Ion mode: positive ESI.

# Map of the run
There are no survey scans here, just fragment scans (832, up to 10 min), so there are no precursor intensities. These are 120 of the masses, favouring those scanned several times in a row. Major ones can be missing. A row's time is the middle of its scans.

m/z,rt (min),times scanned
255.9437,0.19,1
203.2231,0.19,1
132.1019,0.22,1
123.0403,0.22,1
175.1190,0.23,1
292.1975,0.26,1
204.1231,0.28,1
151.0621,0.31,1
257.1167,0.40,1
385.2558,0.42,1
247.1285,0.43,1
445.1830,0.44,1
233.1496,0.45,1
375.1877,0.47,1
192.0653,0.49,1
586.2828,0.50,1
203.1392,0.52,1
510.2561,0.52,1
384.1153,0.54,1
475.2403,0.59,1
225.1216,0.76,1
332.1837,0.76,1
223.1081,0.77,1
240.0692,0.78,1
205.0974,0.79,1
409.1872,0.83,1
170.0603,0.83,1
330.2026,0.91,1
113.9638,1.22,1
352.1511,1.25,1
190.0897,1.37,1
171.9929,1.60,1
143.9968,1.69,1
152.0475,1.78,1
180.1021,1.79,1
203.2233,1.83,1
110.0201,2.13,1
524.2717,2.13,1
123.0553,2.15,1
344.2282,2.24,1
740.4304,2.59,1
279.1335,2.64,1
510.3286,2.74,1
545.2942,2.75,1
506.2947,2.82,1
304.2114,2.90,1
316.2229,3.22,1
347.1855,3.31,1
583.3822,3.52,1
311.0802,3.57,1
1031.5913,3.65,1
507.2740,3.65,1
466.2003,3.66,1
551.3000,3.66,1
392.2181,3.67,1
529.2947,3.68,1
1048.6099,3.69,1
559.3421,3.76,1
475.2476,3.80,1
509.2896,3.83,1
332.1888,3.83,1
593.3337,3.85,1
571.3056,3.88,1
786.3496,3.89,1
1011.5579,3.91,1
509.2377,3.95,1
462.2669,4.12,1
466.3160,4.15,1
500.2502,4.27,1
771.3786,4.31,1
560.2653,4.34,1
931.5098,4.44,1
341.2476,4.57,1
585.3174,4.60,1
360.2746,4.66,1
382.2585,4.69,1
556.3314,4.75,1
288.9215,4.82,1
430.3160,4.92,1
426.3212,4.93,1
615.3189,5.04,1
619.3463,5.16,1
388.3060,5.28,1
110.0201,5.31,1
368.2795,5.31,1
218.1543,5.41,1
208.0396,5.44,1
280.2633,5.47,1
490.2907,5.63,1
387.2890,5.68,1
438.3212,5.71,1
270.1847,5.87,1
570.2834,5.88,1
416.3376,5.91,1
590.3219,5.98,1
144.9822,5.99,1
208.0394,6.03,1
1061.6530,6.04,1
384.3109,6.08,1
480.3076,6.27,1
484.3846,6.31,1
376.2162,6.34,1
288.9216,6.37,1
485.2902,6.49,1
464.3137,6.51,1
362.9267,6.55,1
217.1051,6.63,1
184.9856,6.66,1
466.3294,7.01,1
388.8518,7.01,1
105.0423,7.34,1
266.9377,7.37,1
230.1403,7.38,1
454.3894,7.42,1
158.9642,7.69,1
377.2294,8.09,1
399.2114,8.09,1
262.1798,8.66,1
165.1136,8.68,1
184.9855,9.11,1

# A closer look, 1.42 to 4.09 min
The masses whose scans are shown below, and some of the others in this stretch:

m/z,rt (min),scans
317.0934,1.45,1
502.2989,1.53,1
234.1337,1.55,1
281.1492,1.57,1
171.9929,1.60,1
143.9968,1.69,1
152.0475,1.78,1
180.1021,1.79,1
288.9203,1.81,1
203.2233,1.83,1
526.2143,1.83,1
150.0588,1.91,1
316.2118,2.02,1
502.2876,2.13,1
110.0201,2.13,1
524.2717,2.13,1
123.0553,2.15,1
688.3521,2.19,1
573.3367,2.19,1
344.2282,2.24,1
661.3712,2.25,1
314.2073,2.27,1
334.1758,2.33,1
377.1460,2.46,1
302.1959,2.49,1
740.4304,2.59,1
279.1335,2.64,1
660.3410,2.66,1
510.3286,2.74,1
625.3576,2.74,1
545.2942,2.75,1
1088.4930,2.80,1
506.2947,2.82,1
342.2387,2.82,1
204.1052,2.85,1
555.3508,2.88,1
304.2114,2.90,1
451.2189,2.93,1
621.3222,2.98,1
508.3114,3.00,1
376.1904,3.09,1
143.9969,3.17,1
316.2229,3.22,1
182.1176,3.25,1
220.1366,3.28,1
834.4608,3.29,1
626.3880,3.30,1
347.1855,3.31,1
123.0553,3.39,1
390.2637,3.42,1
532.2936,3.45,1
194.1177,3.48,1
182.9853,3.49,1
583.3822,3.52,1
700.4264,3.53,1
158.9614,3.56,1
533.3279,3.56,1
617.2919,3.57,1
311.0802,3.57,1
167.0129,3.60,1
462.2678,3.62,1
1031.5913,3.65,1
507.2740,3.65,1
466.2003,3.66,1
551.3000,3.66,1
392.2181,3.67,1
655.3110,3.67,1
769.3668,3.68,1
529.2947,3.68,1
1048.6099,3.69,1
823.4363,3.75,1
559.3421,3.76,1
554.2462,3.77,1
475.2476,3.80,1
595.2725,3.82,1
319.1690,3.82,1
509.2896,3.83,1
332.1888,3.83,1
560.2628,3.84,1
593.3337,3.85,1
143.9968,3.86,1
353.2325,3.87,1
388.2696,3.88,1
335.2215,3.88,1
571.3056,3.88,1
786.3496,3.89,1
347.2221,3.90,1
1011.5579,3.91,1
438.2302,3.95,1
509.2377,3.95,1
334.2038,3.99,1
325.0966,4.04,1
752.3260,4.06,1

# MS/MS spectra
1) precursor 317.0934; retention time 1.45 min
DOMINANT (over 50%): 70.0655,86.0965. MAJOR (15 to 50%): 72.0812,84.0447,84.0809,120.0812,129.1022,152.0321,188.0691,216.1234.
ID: Low-mass fragments fit 129.1022 C6H13N2O+, 86.0965 C5H12N+, 84.0809 C5H10N+, 72.0812 C4H10N+, 70.0655 C4H8N+. Possible markers: 86.0965 (leucine or isoleucine immonium), 84.0809 (lysine or pipecolate immonium), 70.0655 (proline immonium). Formula candidates: C14H18N2NaO3S+, score 0.09. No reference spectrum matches.

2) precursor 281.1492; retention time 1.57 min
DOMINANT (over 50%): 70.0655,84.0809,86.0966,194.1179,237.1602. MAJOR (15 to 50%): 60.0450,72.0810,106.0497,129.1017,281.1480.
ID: Neutral losses: CO2 to 237.1602. Low-mass fragments fit 106.0497 C3H8NO3+, 86.0966 C5H12N+, 84.0809 C5H10N+, 72.0810 C4H10N+, 70.0655 C4H8N+. Possible markers: 86.0966 (leucine or isoleucine immonium), 84.0809 (lysine or pipecolate immonium), 70.0655 (proline immonium). Formula candidates: C14H21N2O4+, score 0.64. The first would be C14H20N2O4 as [M+H]+. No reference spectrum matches.

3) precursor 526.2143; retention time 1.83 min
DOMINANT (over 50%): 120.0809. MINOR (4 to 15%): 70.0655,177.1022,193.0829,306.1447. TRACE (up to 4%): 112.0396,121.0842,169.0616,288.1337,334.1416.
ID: Low-mass fragments fit 120.0809 C8H10N+, 70.0655 C4H8N+. Possible markers: 120.0809 (phenylalanine immonium). No confident formula. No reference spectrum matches.

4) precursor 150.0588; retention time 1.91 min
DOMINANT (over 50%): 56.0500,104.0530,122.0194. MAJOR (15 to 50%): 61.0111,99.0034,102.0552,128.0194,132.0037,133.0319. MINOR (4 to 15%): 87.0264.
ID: Neutral losses: NH3 to 133.0319, CH2O2 to 104.0530, CH4S to 102.0552. [M+H]+ of C5H11NO2S; best candidate, uncertain: Methionine, CSCCC(N)C(=O)O. Estimated probability 0.62. Class: Carboxylic acids and derivatives.
Candidates for C5H11NO2S [M+H]+, with the chance of each: 0.62 Methionine, CSCCC(N)C(=O)O; 0.38 other

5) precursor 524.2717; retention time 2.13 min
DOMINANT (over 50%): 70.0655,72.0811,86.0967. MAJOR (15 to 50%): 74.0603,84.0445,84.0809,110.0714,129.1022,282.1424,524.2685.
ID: Best ion formula, uncertain: C22H39N5NaO8+. This ion alone may not settle the call. Estimated probability 0.70.

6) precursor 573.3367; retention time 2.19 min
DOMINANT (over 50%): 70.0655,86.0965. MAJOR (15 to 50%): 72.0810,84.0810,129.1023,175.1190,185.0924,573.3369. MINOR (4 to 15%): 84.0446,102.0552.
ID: Best ion formula, uncertain: C24H45N8O8+. Estimated probability 0.64.

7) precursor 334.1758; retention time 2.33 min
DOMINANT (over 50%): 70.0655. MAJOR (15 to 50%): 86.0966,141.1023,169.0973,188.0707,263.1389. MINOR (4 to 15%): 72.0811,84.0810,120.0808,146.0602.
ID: Likely Ala-Pro-Phe, CC(N)C(=O)N1CCCC1C(=O)NC(Cc1ccccc1)C(=O)O or a close isomer (C17H23N3O4, [M+H]+). Estimated probability 0.73. Class: Polypeptides.

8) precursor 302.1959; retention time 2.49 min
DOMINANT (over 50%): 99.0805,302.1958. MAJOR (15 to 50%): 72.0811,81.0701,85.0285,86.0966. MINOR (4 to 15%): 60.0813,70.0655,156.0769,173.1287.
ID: Ion C15H28NO5+, likely [M+H]+ of C15H27NO5; structure open. Estimated probability 0.75.
Candidates for C15H27NO5 [M+H]+, with the chance of each: 0.12 CC1CCCC(CC(=O)OC(CC(=O)[O-])C[N+](C)(C)C)O1 (in silico); 0.88 other

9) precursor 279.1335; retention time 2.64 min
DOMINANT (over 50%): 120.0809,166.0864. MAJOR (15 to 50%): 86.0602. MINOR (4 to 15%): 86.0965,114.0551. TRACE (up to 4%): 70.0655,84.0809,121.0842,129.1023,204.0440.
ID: Likely 2-(2-acetamidopropanoylamino)-3-phenylpropanoic acid, CC(=O)NC(C)C(=O)NC(Cc1ccccc1)C(=O)O or a close isomer (C14H18N2O4, [M+H]+). Estimated probability 0.73. Class: Carboxylic acids and derivatives.

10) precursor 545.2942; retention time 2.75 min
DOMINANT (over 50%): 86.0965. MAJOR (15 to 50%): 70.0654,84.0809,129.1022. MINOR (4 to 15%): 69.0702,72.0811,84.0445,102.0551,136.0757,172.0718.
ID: Low-mass fragments fit 129.1022 C6H13N2O+, 86.0965 C5H12N+, 84.0809 C5H10N+, 72.0811 C4H10N+, 70.0654 C4H8N+. Possible markers: 86.0965 (leucine or isoleucine immonium), 84.0809 (lysine or pipecolate immonium), 70.0654 (proline immonium). No confident formula. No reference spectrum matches.

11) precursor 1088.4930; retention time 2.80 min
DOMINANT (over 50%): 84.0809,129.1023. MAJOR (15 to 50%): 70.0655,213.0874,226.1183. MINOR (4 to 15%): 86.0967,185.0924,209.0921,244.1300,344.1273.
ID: Low-mass fragments fit 129.1023 C6H13N2O+, 86.0967 C5H12N+, 84.0809 C5H10N+, 70.0655 C4H8N+. Possible markers: 84.0809 (lysine or pipecolate immonium), 70.0655 (proline immonium). No confident formula. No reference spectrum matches.

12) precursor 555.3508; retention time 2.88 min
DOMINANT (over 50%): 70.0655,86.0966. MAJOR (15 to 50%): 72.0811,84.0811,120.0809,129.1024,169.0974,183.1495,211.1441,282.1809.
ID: Best ion formula, uncertain: C26H47N6O7+. Estimated probability 0.54.

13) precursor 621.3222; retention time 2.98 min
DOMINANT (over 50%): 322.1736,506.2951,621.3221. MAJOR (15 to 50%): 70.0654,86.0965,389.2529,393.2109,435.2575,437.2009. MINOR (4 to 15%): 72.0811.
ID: Peaks explained: 506.2951 C23H41N5NaO6+, 86.0965 C5H12N+, 72.0811 C4H10N+, 70.0654 C4H8N+. Ion C27H46N6NaO9+, likely [M+Na]+ of C27H46N6O9; structure open. Estimated probability 0.89.

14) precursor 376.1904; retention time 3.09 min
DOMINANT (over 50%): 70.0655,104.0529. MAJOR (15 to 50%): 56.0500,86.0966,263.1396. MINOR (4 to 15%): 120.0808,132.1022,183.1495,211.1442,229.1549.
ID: Ion C16H30N3O5S+, likely [M+H]+ of C16H29N3O5S; structure open. Estimated probability 0.91. Class: Carboxylic acids and derivatives. A better scan would help confirm this.

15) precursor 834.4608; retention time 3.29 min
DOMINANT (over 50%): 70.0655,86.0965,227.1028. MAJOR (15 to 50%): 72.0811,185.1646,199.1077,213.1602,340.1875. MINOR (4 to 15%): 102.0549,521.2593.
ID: Assigned ions: 227.1028 C10H15N2O4+, 199.1077 C9H15N2O3+, 86.0965 C5H12N+, 70.0655 C4H8N+. Best ion formula, uncertain: C40H64N7O12+. Estimated probability 0.69.

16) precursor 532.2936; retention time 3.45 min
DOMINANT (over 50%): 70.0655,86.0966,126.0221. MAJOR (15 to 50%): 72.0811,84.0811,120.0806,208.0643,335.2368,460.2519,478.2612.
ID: Neutral losses: 3 H2O to 478.2612. Ion C26H46NO8S+, likely [M+H]+ of C26H45NO8S; structure open. A better scan would help confirm this. Estimated probability 0.87.
Candidates for C26H45NO8S [M+H]+, with the chance of each: 0.04 CC(CCC(=O)NCCS(=O)(=O)O)C1CCC2(O)C3C(O)CC4CC(O)CC(O)C4(C)C3CCC12C; 0.03 CC(CCC(=O)NCCS(=O)(=O)O)C1CCC2C3C(O)C(O)C4CC(O)CCC4(C)C3CC(O)C12C (in silico); 0.03 CC(CCC(=O)NCCS(=O)(=O)O)C1C(O)CC2C3C(O)C(O)C4CC(O)CCC4(C)C3CCC21C (in silico); 0.90 other

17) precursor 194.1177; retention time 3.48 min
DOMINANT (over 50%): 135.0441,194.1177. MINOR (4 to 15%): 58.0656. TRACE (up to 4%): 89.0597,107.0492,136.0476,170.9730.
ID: Neutral losses: C3H9N to 135.0441. Fragments: 135.0441 C8H7O2+, 58.0656 C3H8N+. [M]+ of C11H16NO2; best candidate, uncertain: (4-carboxyphenyl)methyl-trimethylazanium, C[N+](C)(C)Cc1ccc(C(=O)O)cc1. Estimated probability 0.58.
Candidates for C11H16NO2 [M]+, with the chance of each: 0.58 (4-carboxyphenyl)methyl-trimethylazanium, C[N+](C)(C)Cc1ccc(C(=O)O)cc1; 0.06 (3-carboxyphenyl)methyl-trimethylazanium, C[N+](C)(C)Cc1cccc(C(=O)O)c1; 0.36 other

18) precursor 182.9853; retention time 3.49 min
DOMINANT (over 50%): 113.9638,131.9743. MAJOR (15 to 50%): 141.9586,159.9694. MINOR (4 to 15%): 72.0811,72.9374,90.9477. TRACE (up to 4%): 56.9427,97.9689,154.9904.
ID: Likely inorganic or metal-containing ion. Estimated probability 0.80.

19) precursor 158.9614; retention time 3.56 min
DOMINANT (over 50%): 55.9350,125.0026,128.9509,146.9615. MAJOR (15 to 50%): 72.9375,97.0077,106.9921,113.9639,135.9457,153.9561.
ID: Likely salt cluster ion. Estimated probability 0.80.

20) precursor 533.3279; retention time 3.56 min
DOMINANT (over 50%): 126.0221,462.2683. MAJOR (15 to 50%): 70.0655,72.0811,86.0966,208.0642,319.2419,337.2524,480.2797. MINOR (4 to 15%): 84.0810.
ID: [M+NH4]+ of C26H45NO7S; a weak lead is taurohyocholic acid, CC(CCC(=O)NCCS(=O)(=O)O)C1CCC2C3C(O)C(O)C4CC(O)CCC4(C)C3CCC12C or something close to it. Estimated probability 0.66.
Candidates for C26H45NO7S [M+NH4]+, with the chance of each: 0.19 taurohyocholic acid, CC(CCC(=O)NCCS(=O)(=O)O)C1CCC2C3C(O)C(O)C4CC(O)CCC4(C)C3CCC12C; 0.09 CC(CCC(=O)NCCS(=O)(=O)O)C1CCC2C3(O)CCC4CC(O)CCC4(C)C3CC(O)C12C; 0.72 other

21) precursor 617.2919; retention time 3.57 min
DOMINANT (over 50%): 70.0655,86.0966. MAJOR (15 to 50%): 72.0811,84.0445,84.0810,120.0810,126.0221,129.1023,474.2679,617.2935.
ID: Low-mass fragments fit 129.1023 C6H13N2O+, 86.0966 C5H12N+, 84.0810 C5H10N+, 72.0811 C4H10N+, 70.0655 C4H8N+. Possible markers: 86.0966 (leucine or isoleucine immonium), 84.0810 (lysine or pipecolate immonium), 70.0655 (proline immonium). No confident formula. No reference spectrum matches.

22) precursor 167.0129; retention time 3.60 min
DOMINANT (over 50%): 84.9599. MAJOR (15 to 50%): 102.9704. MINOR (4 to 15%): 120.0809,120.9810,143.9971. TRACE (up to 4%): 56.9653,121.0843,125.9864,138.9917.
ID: Reads as calcium adduct ion (CaC5H7N2O2+). Estimated probability 0.86.

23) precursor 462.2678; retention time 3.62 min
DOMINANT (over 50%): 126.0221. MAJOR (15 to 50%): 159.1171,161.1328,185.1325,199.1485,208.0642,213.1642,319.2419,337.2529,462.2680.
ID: Best ion formula, uncertain: C26H40NO4S+. Estimated probability 0.64.

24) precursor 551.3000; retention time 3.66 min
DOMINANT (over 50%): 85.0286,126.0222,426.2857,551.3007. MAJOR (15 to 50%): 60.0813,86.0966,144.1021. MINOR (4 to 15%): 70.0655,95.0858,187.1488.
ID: Low-mass fragments fit 144.1021 C7H14NO2+, 86.0966 C5H12N+, 85.0286 C4H5O2+, 70.0655 C4H8N+, 60.0813 C3H10N+. Possible markers: 86.0966 (leucine or isoleucine immonium), 85.0286 (the acylcarnitine marker). Formula candidates: C25H47N2O9S+, score 0.10. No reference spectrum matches.

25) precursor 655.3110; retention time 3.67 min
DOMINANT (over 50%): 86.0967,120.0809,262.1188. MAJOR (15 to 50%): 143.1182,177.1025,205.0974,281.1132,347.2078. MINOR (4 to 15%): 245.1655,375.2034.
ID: [M+H]+ of C32H42N6O9; a weak lead is CC(C)CC(NC(=O)CNC(=O)C(Cc1ccccc1)NC(=O)CN)C(=O)NC(Cc1ccccc1)C(=O)NC(CC(=O)O)C(=O)O or something close to it. Estimated probability 0.52.
Candidates for C32H42N6O9 [M+H]+, with the chance of each: 0.35 CC(C)CC(NC(=O)CNC(=O)C(Cc1ccccc1)NC(=O)CN)C(=O)NC(Cc1ccccc1)C(=O)NC(CC(=O)O)C(=O)O; 0.03 CCC(C)C(NC(=O)CNC(=O)C(Cc1ccccc1)NC(=O)CN)C(=O)NC(Cc1ccccc1)C(=O)NC(CC(=O)O)C(=O)O (in silico); 0.62 other

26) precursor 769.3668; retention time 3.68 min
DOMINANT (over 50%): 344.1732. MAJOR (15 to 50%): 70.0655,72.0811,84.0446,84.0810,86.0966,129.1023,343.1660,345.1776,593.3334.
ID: Neutral losses: C6H8O6 to 593.3334. Low-mass fragments fit 129.1023 C6H13N2O+, 86.0966 C5H12N+, 84.0810 C5H10N+, 72.0811 C4H10N+, 70.0655 C4H8N+. Possible markers: 86.0966 (leucine or isoleucine immonium), 84.0810 (lysine or pipecolate immonium), 70.0655 (proline immonium). No confident formula. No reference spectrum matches.

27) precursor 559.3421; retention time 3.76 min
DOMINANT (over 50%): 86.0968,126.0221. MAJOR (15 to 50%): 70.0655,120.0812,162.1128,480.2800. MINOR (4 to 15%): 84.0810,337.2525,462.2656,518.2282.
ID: Best ion formula, uncertain: C28H51N2O7S+. Estimated probability 0.59.
Candidates for C28H47NO7S [M+NH4]+, with the chance of each: 0.11 CC(CCC(=O)NCCS(=O)(=O)O)C1CCC2C3C(=O)CC4CC(OCCO)CCC4(C)C3CCC12C (in silico); 0.89 other

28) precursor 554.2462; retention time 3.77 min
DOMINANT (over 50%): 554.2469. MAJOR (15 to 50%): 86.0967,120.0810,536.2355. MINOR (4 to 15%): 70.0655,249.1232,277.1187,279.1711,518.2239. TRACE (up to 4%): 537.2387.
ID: Neutral losses: H2O to 536.2355, 2 H2O to 518.2239. Low-mass fragments fit 120.0810 C8H10N+, 86.0967 C5H12N+, 70.0655 C4H8N+. Possible markers: 120.0810 (phenylalanine immonium), 86.0967 (leucine or isoleucine immonium), 70.0655 (proline immonium). No confident formula. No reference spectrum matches.

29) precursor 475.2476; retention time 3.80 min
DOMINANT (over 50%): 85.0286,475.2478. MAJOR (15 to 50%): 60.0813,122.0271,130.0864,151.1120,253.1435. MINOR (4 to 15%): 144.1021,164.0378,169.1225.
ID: Peaks explained: 253.1435 C14H21O4+, 122.0271 C3H8NO2S+, 85.0286 C4H5O2+, 60.0813 C3H10N+. Ion C22H39N2O7S+, likely [M+H]+ of C22H38N2O7S; structure open. Estimated probability 0.79.
Candidates for C22H38N2O7S [M+H]+, with the chance of each: 0.15 CCCCCC=CC(CC(=O)OC(CC(=O)[O-])C[N+](C)(C)C)SCC(NC(C)=O)C(=O)O (in silico); 0.85 other

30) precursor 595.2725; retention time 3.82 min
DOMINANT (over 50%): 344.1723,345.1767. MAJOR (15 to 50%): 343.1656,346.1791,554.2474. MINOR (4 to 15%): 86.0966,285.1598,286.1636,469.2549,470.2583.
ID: Best ion formula, uncertain: C26H47N2O9S2+. This ion alone may not settle the call. Estimated probability 0.77.

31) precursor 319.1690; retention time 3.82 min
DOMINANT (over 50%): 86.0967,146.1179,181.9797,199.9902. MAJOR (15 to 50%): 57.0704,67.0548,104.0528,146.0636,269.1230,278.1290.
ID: Ion C14H27N2O4S+, likely [M+H]+ of C14H26N2O4S; structure open. A better scan would help confirm this. Estimated probability 0.84.
Candidates for C14H26N2O4S [M+H]+, with the chance of each: 0.16 COC(=O)C(CC(C)C)NC(=O)C(CCSC)NC(C)=O (in silico); 0.84 other

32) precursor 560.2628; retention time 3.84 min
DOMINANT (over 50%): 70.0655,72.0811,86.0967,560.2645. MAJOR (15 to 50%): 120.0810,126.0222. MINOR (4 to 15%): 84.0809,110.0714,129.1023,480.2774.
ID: Low-mass fragments fit 120.0810 C8H10N+, 110.0714 C5H8N3+, 86.0967 C5H12N+, 72.0811 C4H10N+, 70.0655 C4H8N+. Possible markers: 120.0810 (phenylalanine immonium), 86.0967 (leucine or isoleucine immonium), 70.0655 (proline immonium). No confident formula. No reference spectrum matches.

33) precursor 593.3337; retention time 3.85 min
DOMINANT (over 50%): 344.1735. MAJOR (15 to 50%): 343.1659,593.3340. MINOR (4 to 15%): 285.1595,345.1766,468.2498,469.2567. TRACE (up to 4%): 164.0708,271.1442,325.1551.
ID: Ion C33H45N4O6+, likely [M+H]+ of C33H44N4O6; structure open. Estimated probability 0.74.
Candidates for C33H44N4O6 [M+H]+, with the chance of each: 0.16 CCC1=C(C)C(Cc2[nH]c(C=C3N=C(CC4NC(=O)C(C)C4CC)C(C)=C3CCC(=O)O)c(CCC(=O)O)c2C)NC1=O (in silico); 0.84 other

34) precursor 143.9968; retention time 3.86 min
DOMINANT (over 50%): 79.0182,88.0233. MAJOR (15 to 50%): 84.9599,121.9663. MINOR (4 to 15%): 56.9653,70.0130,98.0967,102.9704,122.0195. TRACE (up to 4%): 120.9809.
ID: Likely inorganic or metal-containing ion. A better scan would help confirm this. Estimated probability 0.78.

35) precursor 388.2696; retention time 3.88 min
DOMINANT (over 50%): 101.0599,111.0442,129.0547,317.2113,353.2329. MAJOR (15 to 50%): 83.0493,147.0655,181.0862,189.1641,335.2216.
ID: Neutral losses: H2O + NH3 to 353.2329. Assigned ions: 317.2113 C20H29O3+, 111.0442 C6H7O2+. [M+NH4]+ of C20H34O6; best candidate, uncertain: 6-keto-PGF1a, CCCCCC(O)C=CC1C(O)CC(O)C1CC(=O)CCCCC(=O)O. Estimated probability 0.60.
Candidates for C20H34O6 [M+NH4]+, with the chance of each: 0.60 6-keto-PGF1a, CCCCCC(O)C=CC1C(O)CC(O)C1CC(=O)CCCCC(=O)O; 0.05 CCCCCC(O)C=CC1C(O)CC2OC(C(O)CCCC(=O)O)CC21; 0.04 CCCCCC=CCC(O)C=CC(O)C1CC(O)C(CCCC(=O)O)O1; 0.31 other

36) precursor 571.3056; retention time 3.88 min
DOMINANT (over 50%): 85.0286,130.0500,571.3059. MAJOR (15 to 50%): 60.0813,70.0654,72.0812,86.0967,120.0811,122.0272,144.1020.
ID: Best ion formula, uncertain: C26H48N2NaO8S+. This ion alone may not settle the call. Estimated probability 0.82.

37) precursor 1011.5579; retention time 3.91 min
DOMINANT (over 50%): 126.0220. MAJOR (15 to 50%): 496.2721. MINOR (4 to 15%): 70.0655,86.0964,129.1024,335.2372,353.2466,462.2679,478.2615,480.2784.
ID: Low-mass fragments fit 129.1024 C6H13N2O+, 86.0964 C5H12N+, 70.0655 C4H8N+. No confident formula. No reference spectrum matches.

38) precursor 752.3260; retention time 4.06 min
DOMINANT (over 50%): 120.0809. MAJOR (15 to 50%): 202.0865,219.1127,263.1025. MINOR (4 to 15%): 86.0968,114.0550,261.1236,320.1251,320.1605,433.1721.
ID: Ion C36H46N7O11+, likely [M+H]+ of C36H45N7O11; structure open. Estimated probability 0.89.

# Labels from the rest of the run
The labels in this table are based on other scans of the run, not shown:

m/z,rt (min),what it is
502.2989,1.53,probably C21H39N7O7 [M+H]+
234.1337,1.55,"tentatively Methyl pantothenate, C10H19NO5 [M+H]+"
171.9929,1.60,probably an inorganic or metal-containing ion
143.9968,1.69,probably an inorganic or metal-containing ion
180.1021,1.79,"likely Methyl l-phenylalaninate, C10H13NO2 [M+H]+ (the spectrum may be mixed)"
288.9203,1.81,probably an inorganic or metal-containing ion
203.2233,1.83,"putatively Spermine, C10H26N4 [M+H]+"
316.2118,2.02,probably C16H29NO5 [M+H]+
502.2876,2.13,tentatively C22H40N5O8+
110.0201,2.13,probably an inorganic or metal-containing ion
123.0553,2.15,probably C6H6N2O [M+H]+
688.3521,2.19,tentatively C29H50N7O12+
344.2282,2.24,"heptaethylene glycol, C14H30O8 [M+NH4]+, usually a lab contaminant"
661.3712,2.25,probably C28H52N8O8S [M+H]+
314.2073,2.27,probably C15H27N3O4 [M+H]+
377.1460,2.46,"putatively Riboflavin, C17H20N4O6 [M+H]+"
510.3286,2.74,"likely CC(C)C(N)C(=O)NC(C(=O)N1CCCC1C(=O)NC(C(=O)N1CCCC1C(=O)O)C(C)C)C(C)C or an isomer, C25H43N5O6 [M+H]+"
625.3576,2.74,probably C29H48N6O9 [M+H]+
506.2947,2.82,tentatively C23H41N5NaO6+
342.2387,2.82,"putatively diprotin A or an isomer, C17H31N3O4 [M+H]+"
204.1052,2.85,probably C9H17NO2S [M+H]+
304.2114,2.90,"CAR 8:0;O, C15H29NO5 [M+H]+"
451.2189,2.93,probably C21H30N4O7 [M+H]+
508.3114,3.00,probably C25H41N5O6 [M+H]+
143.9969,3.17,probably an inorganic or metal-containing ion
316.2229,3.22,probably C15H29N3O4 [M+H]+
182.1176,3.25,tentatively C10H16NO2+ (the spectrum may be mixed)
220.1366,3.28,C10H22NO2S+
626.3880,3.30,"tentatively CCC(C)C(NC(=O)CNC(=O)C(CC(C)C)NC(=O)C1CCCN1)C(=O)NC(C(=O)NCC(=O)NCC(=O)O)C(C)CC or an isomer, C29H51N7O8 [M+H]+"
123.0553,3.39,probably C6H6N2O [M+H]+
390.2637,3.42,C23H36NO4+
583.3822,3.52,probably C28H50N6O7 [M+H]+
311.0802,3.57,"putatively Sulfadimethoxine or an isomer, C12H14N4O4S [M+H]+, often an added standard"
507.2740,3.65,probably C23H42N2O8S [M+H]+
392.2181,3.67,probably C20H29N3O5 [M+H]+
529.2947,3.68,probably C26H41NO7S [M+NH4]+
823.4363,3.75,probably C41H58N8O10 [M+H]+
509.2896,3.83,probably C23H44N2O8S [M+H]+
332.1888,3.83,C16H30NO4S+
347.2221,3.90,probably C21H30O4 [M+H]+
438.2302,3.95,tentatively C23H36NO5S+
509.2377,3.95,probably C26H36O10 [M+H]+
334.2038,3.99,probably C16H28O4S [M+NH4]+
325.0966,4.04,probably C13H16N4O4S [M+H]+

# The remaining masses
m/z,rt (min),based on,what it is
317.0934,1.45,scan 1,unassigned
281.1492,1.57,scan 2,unassigned
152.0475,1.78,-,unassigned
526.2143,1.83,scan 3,unassigned
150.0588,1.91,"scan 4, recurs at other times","tentatively Methionine, C5H11NO2S [M+H]+ (perhaps background, or a peak's tail)"
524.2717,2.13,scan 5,tentatively C22H39N5NaO8+
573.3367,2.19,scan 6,tentatively C24H45N8O8+
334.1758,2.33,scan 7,"likely Ala-Pro-Phe or an isomer, C17H23N3O4 [M+H]+"
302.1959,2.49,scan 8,probably C15H27NO5 [M+H]+
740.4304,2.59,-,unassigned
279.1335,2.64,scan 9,"likely 2-(2-acetamidopropanoylamino)-3-phenylpropanoic acid or an isomer, C14H18N2O4 [M+H]+"
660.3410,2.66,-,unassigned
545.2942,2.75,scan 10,unassigned
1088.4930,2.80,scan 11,unassigned
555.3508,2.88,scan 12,tentatively C26H47N6O7+
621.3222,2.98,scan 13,probably C27H46N6O9 [M+Na]+
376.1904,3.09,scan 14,probably C16H29N3O5S [M+H]+
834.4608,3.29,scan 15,tentatively C40H64N7O12+
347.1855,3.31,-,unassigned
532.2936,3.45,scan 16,probably C26H45NO8S [M+H]+
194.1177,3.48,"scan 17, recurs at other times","tentatively (4-carboxyphenyl)methyl-trimethylazanium, C11H16NO2 [M]+, usually a lab contaminant (perhaps background, or a peak's tail)"
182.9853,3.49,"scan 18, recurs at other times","probably an inorganic or metal-containing ion (perhaps background, or a peak's tail)"
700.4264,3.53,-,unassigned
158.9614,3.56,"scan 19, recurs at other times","probably a salt cluster ion (perhaps background, or a peak's tail)"
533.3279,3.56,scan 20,"tentatively taurohyocholic acid or an isomer, C26H45NO7S [M+NH4]+"
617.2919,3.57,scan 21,unassigned
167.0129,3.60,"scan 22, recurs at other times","probably a calcium adduct ion (perhaps background, or a peak's tail)"
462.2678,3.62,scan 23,tentatively C26H40NO4S+
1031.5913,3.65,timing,probably [2M+H]+ of the molecule that gives 533.3279 (tentatively taurohyocholic acid or an isomer)
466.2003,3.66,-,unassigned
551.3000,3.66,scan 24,unassigned
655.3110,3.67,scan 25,"tentatively CC(C)CC(NC(=O)CNC(=O)C(Cc1ccccc1)NC(=O)CN)C(=O)NC(Cc1ccccc1)C(=O)NC(CC(=O)O)C(=O)O or an isomer, C32H42N6O9 [M+H]+"
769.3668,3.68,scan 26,unassigned
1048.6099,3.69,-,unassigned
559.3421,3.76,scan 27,tentatively C28H51N2O7S+
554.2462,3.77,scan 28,unassigned
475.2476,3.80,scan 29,probably C22H38N2O7S [M+H]+
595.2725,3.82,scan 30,tentatively C26H47N2O9S2+
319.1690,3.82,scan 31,probably C14H26N2O4S [M+H]+
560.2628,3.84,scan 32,unassigned
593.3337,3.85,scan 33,probably C33H44N4O6 [M+H]+
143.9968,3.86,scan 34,probably an inorganic or metal-containing ion
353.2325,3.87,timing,probably [M+H-H2O]+ of the molecule that gives 388.2696 (tentatively 6-keto-PGF1a)
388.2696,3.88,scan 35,"tentatively 6-keto-PGF1a, C20H34O6 [M+NH4]+"
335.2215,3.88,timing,probably [M+H-2H2O]+ of the molecule that gives 388.2696 (tentatively 6-keto-PGF1a)
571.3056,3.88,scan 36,tentatively C26H48N2NaO8S+
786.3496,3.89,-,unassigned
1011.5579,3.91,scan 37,unassigned
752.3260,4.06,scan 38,probably C36H45N7O11 [M+H]+

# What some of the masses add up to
- At 3.56 min, 2 masses probably come from one molecule, tentatively taurohyocholic acid or an isomer (C26H45NO7S): 533.3279 [M+NH4]+ and 1031.5913 [2M+H]+.
- At 3.88 min, 3 masses probably come from one molecule, tentatively 6-keto-PGF1a (C20H34O6): 388.2696 [M+NH4]+, 353.2325 [M+H-H2O]+ and 335.2215 [M+H-2H2O]+.